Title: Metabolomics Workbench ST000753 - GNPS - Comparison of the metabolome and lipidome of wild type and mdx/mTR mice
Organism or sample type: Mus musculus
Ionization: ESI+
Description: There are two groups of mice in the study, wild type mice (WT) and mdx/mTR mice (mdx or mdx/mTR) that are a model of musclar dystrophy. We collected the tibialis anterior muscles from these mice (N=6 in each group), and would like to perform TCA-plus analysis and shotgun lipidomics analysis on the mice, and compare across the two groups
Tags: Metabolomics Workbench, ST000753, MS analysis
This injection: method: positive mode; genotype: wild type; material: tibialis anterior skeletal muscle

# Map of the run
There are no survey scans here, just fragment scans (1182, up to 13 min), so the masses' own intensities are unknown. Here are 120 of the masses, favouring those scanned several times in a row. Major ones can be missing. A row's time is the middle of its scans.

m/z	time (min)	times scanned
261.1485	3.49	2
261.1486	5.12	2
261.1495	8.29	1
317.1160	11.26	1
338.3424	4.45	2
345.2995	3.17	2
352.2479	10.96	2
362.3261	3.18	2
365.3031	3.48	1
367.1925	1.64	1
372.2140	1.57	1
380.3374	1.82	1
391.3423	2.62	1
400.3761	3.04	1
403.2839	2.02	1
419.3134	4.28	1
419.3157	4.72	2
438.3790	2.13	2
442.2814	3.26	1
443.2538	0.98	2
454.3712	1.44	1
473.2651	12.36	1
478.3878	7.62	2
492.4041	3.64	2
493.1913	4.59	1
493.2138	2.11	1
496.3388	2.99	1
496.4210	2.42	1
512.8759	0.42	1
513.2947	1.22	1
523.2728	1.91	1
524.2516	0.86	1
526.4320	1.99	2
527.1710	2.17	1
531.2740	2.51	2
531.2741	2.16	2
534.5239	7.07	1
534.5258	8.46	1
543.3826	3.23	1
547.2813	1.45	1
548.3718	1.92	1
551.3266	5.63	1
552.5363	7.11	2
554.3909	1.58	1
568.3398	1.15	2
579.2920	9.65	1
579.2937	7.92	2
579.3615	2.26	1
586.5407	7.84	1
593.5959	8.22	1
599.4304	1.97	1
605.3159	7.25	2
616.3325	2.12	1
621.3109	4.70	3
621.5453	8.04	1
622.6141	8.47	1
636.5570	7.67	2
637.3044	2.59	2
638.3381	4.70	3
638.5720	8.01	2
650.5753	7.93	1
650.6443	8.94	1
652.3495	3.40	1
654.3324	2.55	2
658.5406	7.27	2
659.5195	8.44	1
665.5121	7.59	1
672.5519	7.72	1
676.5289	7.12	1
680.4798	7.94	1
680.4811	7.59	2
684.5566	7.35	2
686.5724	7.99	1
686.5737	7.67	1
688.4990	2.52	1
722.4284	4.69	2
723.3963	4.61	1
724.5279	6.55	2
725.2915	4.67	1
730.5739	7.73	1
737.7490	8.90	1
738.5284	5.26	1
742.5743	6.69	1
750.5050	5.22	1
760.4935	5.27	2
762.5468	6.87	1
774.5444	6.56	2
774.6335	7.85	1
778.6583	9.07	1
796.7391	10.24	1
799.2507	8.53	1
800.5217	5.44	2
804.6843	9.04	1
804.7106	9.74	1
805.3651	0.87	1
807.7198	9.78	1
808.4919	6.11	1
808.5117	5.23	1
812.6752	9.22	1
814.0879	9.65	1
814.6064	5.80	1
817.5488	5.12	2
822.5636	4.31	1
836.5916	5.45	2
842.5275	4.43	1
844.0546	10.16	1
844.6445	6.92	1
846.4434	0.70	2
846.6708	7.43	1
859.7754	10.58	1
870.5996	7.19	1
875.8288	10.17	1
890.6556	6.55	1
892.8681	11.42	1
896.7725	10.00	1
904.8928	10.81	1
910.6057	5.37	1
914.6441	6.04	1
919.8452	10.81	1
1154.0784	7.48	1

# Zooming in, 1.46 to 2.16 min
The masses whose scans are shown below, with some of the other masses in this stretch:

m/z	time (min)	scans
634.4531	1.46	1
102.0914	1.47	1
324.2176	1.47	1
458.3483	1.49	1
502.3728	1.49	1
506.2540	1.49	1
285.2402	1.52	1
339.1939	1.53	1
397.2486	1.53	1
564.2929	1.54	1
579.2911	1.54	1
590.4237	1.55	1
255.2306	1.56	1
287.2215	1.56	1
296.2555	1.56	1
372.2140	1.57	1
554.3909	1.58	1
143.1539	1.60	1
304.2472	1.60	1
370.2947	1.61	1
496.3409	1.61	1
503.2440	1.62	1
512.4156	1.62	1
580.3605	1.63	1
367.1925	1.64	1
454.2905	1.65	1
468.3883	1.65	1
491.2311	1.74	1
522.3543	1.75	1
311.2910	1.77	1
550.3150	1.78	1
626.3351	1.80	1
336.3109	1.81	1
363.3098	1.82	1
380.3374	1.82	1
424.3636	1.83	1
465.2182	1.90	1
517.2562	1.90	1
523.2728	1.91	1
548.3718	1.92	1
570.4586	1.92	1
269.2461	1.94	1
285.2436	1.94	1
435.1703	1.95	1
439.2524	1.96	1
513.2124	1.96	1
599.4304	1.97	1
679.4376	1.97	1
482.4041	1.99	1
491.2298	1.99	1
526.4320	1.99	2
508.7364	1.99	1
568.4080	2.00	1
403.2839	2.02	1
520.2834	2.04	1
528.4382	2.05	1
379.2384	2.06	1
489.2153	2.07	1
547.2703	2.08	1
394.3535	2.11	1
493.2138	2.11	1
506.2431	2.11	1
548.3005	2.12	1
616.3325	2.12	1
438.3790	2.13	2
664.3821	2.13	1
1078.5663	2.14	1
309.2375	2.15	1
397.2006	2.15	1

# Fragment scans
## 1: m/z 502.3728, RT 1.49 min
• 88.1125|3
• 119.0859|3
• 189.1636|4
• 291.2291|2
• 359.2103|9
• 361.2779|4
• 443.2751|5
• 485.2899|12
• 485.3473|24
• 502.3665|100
Precursor loses NH3 to 485.3473. By mass alone: 119.0859 C9H11+, 88.1125 C5H14N+.

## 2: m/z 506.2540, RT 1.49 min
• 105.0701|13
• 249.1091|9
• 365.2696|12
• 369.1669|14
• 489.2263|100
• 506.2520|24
Best ion formula, uncertain: C30H36NO6+.
Peaks:
105.0701 = C8H9+
489.2263 = C30H33O6+
506.2520 = C30H36NO6+ precursor

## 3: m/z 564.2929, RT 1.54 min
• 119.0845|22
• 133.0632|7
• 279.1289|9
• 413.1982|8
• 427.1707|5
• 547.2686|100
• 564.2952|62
Unknown.

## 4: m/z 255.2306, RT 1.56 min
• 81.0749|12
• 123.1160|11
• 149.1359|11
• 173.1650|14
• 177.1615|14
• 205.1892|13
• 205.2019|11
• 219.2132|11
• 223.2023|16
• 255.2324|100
Composition C16H31O2+; not identified further. This scan alone may not settle the call.

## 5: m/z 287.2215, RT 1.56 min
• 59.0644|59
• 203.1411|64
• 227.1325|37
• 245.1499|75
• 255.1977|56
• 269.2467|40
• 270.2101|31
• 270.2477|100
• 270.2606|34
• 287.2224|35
Not annotated.

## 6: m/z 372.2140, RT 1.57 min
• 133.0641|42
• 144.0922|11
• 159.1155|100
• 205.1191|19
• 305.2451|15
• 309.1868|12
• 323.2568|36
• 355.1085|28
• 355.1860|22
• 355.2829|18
Precursor loses NH3 to 355.1860.

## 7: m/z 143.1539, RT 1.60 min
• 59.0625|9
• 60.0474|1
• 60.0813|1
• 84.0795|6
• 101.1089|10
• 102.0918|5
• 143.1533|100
Best ion formula, uncertain: C8H19N2+. The call may need more than this one scan.

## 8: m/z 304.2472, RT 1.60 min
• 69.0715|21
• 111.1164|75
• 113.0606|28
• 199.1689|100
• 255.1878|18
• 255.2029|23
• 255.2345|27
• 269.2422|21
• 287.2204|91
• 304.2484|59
Tentative formulas, best first: C16H34NO4+ 0.61. The first would be C16H30O4 as [M+NH4]+. If C16H34NO4+: peaks explained: 287.2204 C16H31O4+, 199.1689 C12H23O2+, 113.0606 C6H9O2+, 111.1164 C8H15+. Precursor loses NH3 to 287.2204.

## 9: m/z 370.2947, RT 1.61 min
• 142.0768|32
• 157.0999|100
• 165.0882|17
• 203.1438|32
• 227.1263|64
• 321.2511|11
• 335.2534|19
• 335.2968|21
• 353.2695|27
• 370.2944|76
Best ion formula, uncertain: C21H40NO4+. This scan alone may not settle the call.

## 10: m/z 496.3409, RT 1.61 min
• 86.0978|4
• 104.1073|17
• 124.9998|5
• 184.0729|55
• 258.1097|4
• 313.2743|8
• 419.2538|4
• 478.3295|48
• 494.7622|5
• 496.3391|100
Lipid: LPC 16:0 (C24H50NO7P, [M+H]+).
Peaks:
104.1073 = C5H14NO+
124.9998 = C2H6O4P+
184.0729 = C5H15NO4P+
258.1097 = C8H21NO6P+
313.2743 = C19H37O3+
419.2538 = C21H40O6P+
478.3295 = C24H49NO6P+
496.3391 = C24H51NO7P+ precursor

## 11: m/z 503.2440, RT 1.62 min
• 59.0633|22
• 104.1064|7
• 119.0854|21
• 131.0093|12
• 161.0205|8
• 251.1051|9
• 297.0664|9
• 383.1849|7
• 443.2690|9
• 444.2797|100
By mass alone: 119.0854 C9H11+, 104.1064 C5H14NO+.

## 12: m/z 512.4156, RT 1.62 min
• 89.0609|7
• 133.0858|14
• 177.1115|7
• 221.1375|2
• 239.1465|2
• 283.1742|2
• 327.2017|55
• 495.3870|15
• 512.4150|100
C26H58NO8+; most likely C26H54O8 as [M+NH4]+. No structure assigned. Likely class: Organooxygen compounds.
Peaks:
133.0858 = C6H13O3+
177.1115 = C8H17O4+
283.1742 = C12H27O7+
327.2017 = C14H31O8+
495.3870 = C26H55O8+
512.4150 = C26H58NO8+ precursor
Chance of each structure for C26H54O8 [M+NH4]+:
Dodecylheptaglycol, CCCCCCCCCCCCOCCOCCOCCOCCOCCOCCOCCO 0.18
CCCCCCCCCCC(C)OCCOCCOCCOCCOCCOCCOCCO (in silico) 0.07
CCCCCCCC(CCCC)OCCOCCOCCOCCOCCOCCOCCO 0.06
not listed 0.69

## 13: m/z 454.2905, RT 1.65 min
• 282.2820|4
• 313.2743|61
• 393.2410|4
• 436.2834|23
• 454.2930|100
C21H44NO7P, seen as [M+H]+: LPE 16:0. Class: lysophosphatidylethanolamine.
Peaks:
313.2743 = C19H37O3+
393.2410 = C19H38O6P+
436.2834 = C21H43NO6P+
454.2930 = C21H45NO7P+ precursor

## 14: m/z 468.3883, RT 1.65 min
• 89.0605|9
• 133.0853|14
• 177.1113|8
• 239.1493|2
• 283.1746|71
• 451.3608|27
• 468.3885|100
C24H54NO7+; most likely C24H50O7 as [M+NH4]+. No structure assigned. Likely class: Organooxygen compounds.
Peaks:
283.1746 = C12H27O7+
451.3608 = C24H51O7+
468.3885 = C24H54NO7+ precursor
Chance of each structure for C24H50O7 [M+NH4]+:
Hexaethylene glycol monododecyl ether, CCCCCCCCCCCCOCCOCCOCCOCCOCCOCCO 0.45
CCCCCCCCCCC(C)OCCOCCOCCOCCOCCOCCO (in silico) 0.04
CCCCCCCC(CCCC)OCCOCCOCCOCCOCCOCCO 0.03
not listed 0.48

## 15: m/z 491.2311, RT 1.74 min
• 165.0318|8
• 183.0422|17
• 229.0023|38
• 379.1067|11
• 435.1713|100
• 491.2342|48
Best ion formula, uncertain: C23H41O7P2+. Likely class: Benzene and substituted derivatives.
Peaks:
165.0318 = C5H10O4P+
229.0023 = C5H11O6P2+
379.1067 = C15H25O7P2+
435.1713 = C19H33O7P2+
491.2342 = C23H41O7P2+ precursor

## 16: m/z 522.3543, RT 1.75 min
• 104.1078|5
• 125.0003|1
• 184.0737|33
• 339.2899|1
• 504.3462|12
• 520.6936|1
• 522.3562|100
[M+H]+ of LPC 18:1, C26H52NO7P (rule-based lipid annotation). Double-bond position and branching are not determined.
Peaks:
104.1078 = C5H14NO+
184.0737 = C5H15NO4P+
339.2899 = C21H39O3+
504.3462 = C26H51NO6P+
522.3562 = C26H53NO7P+ precursor

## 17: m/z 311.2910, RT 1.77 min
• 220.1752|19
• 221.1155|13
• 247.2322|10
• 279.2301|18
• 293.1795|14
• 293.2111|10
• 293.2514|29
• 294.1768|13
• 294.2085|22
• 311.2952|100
No annotation.

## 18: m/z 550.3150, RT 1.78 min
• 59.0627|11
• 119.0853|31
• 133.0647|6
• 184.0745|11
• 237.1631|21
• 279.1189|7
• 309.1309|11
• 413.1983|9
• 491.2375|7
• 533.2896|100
Precursor loses NH3 to 533.2896. By mass alone: 119.0853 C9H11+.

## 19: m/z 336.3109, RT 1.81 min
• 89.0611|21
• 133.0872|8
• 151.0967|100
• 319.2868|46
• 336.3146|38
[M+NH4]+ of C18H38O4; probably Triethylene Glycol Monododecyl Ether, CCCCCCCCCCCCOCCOCCOCCO or a near isomer. Likely class: Organooxygen compounds. This scan alone may not settle the call.
Peaks:
151.0967 = C6H15O4+
336.3146 = C18H42NO4+ precursor

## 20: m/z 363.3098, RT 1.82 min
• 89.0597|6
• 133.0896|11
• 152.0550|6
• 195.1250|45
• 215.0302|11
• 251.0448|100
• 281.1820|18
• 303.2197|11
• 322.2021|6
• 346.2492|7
Best ion formula, uncertain: C20H43O5+.

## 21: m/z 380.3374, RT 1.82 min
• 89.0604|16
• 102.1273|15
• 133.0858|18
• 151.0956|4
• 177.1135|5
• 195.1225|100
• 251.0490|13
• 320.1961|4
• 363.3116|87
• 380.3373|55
[M+NH4]+ of C20H42O5; probably 3,6,9,12-Tetraoxatetracosan-1-ol, CCCCCCCCCCCCOCCOCCOCCOCCO or a near isomer. Likely class: Organooxygen compounds.
Peaks:
195.1225 = C8H19O5+
363.3116 = C20H43O5+
380.3373 = C20H46NO5+ precursor

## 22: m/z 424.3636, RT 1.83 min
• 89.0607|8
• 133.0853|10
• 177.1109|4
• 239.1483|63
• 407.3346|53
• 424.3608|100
[M+NH4]+ of C22H46O6; probably Laureth-5, CCCCCCCCCCCCOCCOCCOCCOCCOCCO or a near isomer. Likely class: Organooxygen compounds.
Peaks:
239.1483 = C10H23O6+
407.3346 = C22H47O6+
424.3608 = C22H50NO6+ precursor

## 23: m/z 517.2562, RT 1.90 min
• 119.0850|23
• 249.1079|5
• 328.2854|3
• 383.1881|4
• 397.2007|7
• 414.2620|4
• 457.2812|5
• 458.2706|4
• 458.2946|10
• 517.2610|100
By mass alone: 119.0850 C9H11+.

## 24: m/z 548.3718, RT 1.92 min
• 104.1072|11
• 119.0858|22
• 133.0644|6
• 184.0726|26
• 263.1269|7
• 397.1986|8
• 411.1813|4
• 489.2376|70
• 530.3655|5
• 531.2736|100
Composition C28H55NO7P+; not identified further.

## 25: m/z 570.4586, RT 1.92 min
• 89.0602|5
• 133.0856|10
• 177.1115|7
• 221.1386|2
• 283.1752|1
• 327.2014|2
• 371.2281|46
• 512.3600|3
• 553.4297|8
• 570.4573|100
C29H64NO9+; most likely C29H60O9 as [M+NH4]+. No structure assigned. Likely class: Organooxygen compounds.
Peaks:
89.0602 = C4H9O2+
133.0856 = C6H13O3+
177.1115 = C8H17O4+
327.2014 = C14H31O8+
371.2281 = C16H35O9+
553.4297 = C29H61O9+
570.4573 = C29H64NO9+ precursor
Chance of each structure for C29H60O9 [M+NH4]+:
CCCCCCCCCCCC(C)OCCOCCOCCOCCOCCOCCOCCOCCO 0.23
CCCCCCCCCCCCCOCCOCCOCCOCCOCCOCCOCCOCCO 0.06
CCCCCCC(CCCCCC)OCCOCCOCCOCCOCCOCCOCCOCCO (in silico) 0.03
not listed 0.68

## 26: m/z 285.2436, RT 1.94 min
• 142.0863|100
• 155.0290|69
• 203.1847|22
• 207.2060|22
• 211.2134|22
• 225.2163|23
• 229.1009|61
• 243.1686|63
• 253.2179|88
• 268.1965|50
Precursor loses CH4O to 253.2179.

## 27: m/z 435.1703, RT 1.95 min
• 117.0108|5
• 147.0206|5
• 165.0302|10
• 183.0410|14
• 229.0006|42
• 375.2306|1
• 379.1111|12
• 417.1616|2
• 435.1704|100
Best ion formula, uncertain: C19H33O7P2+. This scan alone may not settle the call.

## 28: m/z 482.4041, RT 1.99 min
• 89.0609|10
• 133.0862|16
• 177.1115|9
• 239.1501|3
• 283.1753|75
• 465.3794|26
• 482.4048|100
C25H56NO7+; most likely C25H52O7 as [M+NH4]+. No structure assigned. Likely class: Organooxygen compounds.
Peaks:
239.1501 = C10H23O6+
283.1753 = C12H27O7+
465.3794 = C25H53O7+
482.4048 = C25H56NO7+ precursor
Chance of each structure for C25H52O7 [M+NH4]+:
CCCCCCCCCCCCCOCCOCCOCCOCCOCCOCCO 0.22
CCCCCCCCCCCC(C)OCCOCCOCCOCCOCCOCCO (in silico) 0.10
not listed 0.68

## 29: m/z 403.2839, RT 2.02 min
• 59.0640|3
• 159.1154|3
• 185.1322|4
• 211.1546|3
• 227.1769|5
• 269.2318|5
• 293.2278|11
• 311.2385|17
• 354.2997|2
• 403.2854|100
Best ion formula, uncertain: C25H39O4+.

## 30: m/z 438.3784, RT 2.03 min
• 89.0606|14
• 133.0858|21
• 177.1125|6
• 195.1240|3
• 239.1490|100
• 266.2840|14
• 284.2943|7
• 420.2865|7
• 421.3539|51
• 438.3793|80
C23H52NO6+; most likely C23H48O6 as [M+NH4]+. No structure assigned. Likely class: Organooxygen compounds.
Peaks:
239.1490 = C10H23O6+
421.3539 = C23H49O6+
438.3793 = C23H52NO6+ precursor
Chance of each structure for C23H48O6 [M+NH4]+:
2-[2-[2-[2-(2-tridecoxyethoxy)ethoxy]ethoxy]ethoxy]ethanol, CCCCCCCCCCCCCOCCOCCOCCOCCOCCO 0.20
CCCCCCCCCCCC(C)OCCOCCOCCOCCOCCO (in silico) 0.08
CC(C)CC(C)CCCC(C)CCOCCOCCOCCOCCOCCO 0.03
not listed 0.69

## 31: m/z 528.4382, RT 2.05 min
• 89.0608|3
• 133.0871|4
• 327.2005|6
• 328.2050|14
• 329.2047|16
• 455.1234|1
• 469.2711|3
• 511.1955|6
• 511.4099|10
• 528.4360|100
Best ion formula, uncertain: C27H60NO8+. The selected precursor is its M+2 isotope peak.

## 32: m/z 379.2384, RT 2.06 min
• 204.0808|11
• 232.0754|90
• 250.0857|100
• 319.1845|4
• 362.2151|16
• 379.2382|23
Best structure, with high confidence: Octocrylene, CCCCC(CC)COC(=O)C(C#N)=C(c1ccccc1)c1ccccc1 (C24H27NO2, [M+NH4]+). Likely class: Benzene and substituted derivatives.
Peaks:
204.0808 = C15H10N+ (*C(C#N)=C(c1ccccc1)c1ccccc1)
250.0857 = C16H12NO2+ (*OC(=O)C(C#N)=C(c1ccccc1)c1ccccc1)
379.2382 = C24H31N2O2+ precursor
Chance of each structure for C24H27NO2 [M+NH4]+:
Octocrylene, CCCCC(CC)COC(=O)C(C#N)=C(c1ccccc1)c1ccccc1 0.94
not listed 0.06

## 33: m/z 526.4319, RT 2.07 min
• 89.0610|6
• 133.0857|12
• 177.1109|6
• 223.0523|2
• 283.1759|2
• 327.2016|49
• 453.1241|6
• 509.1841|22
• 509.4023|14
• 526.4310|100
C27H60NO8+; most likely C27H56O8 as [M+NH4]+. No structure assigned. Likely class: Organooxygen compounds.
Peaks:
283.1759 = C12H27O7+
327.2016 = C14H31O8+
509.4023 = C27H57O8+
526.4310 = C27H60NO8+ precursor

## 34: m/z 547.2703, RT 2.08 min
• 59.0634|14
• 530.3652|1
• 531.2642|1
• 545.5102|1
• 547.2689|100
Best ion formula, uncertain: C25H45N2O7P2+. This ion alone may not settle the call.

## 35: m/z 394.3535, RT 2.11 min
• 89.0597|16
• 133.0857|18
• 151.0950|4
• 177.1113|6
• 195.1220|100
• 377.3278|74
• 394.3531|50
C21H48NO5+; most likely C21H44O5 as [M+NH4]+. No structure assigned. Likely class: Organooxygen compounds.
Peaks:
195.1220 = C8H19O5+
377.3278 = C21H45O5+
394.3531 = C21H48NO5+ precursor
Chance of each structure for C21H44O5 [M+NH4]+:
2-[2-[2-(2-tridecoxyethoxy)ethoxy]ethoxy]ethanol, CCCCCCCCCCCCCOCCOCCOCCOCCO 0.26
2-[2-[2-[2-(11-methyldodecoxy)ethoxy]ethoxy]ethoxy]ethanol, CC(C)CCCCCCCCCCOCCOCCOCCOCCO 0.03
not listed 0.71

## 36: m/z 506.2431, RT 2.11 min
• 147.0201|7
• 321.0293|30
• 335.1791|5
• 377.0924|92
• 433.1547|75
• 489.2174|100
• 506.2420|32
C23H42NO7P2+; most likely C23H38O7P2 as [M+NH4]+. No structure assigned.
Peaks:
147.0201 = C5H8O3P+
321.0293 = C11H15O7P2+
377.0924 = C15H23O7P2+
433.1547 = C19H31O7P2+
489.2174 = C23H39O7P2+
506.2420 = C23H42NO7P2+ precursor
Chance of each structure for C23H38O7P2 [M+NH4]+:
CC(C)(C)c1cc(C(C)(C)C)c(OP2OCC3(CO2)COP(=O)(O)OC3)c(C(C)(C)C)c1 (in silico) 0.18
not listed 0.82

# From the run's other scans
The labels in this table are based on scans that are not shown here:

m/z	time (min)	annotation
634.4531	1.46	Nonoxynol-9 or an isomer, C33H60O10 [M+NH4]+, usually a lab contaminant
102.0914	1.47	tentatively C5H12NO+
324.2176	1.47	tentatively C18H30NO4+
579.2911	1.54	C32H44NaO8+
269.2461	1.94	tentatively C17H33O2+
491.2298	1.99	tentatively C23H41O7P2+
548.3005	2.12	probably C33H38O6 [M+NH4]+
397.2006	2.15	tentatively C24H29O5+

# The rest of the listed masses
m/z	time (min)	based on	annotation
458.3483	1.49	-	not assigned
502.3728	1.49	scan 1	not assigned
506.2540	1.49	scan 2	tentatively C30H36NO6+
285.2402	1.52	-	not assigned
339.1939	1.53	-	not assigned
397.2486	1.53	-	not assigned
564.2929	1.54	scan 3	not assigned
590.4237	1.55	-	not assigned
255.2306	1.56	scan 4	probably C16H31O2+
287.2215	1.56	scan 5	not assigned
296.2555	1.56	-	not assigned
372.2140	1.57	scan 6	not assigned
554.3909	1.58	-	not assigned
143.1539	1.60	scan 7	tentatively C8H19N2+
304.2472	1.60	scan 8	not assigned
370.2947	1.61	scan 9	tentatively C21H40NO4+
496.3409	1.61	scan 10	LPC 16:0, C24H50NO7P [M+H]+
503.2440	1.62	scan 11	not assigned
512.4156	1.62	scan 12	probably C26H54O8 [M+NH4]+, in a PEG-type series, so probably a contaminant
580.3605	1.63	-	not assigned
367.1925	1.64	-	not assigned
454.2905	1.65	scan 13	putatively LPE 16:0, C21H44NO7P [M+H]+
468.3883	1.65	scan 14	probably C24H50O7 [M+NH4]+, in a PEG-type series, so probably a contaminant
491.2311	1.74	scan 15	tentatively C23H41O7P2+
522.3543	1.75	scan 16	LPC 18:1, C26H52NO7P [M+H]+
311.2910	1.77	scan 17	not assigned
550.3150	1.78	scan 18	not assigned
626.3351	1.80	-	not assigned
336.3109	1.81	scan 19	likely Triethylene Glycol Monododecyl Ether or an isomer, C18H38O4 [M+NH4]+, usually a lab contaminant
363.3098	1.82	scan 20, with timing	probably [M+H]+ of the molecule that gives 380.3374 (likely 3,6,9,12-Tetraoxatetracosan-1-ol or an isomer), usually a lab contaminant
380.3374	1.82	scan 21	likely 3,6,9,12-Tetraoxatetracosan-1-ol or an isomer, C20H42O5 [M+NH4]+, usually a lab contaminant
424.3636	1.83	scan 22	likely Laureth-5 or an isomer, C22H46O6 [M+NH4]+, usually a lab contaminant
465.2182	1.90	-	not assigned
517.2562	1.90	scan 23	not assigned
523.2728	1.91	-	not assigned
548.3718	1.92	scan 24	probably C28H55NO7P+
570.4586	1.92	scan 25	probably C29H60O9 [M+NH4]+, in a PEG-type series, so probably a contaminant
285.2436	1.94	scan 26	not assigned
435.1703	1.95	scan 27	tentatively C19H33O7P2+
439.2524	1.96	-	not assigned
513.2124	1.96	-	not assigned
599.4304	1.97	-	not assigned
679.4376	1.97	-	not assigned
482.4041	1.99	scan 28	probably C25H52O7 [M+NH4]+, in a PEG-type series, so probably a contaminant
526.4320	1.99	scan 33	probably C27H56O8 [M+NH4]+, in a PEG-type series, so probably a contaminant
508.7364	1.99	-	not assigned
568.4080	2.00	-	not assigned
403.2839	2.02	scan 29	tentatively C25H39O4+
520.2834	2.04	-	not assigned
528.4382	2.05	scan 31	perhaps an isotope peak of C27H60NO8+
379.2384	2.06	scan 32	Octocrylene, C24H27NO2 [M+NH4]+, usually a lab contaminant
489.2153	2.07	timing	probably [M+H]+ of the molecule that gives 506.2431 (C23H38O7P2)
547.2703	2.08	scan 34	tentatively C25H45N2O7P2+
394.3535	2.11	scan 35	probably C21H44O5 [M+NH4]+, in a PEG-type series, so probably a contaminant
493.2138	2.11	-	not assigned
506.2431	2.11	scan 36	probably C23H38O7P2 [M+NH4]+
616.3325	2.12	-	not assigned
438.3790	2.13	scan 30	probably C23H48O6 [M+NH4]+, in a PEG-type series, so probably a contaminant
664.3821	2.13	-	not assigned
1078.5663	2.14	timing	probably [2M+NH4]+ of the molecule that gives 548.3005 (C33H38O6)
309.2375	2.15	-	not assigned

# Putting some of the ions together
- At 1.82 min, 2 masses probably come from one molecule, likely 3,6,9,12-Tetraoxatetracosan-1-ol or an isomer (C20H42O5), usually a lab contaminant: 380.3374 [M+NH4]+ and 363.3098 [M+H]+.
- At 2.11 min, 2 masses probably come from one molecule, C23H38O7P2: 506.2431 [M+NH4]+ and 489.2153 [M+H]+.
- At 2.12 min, 2 masses probably come from one molecule, C33H38O6: 548.3005 [M+NH4]+ and 1078.5663 [2M+NH4]+.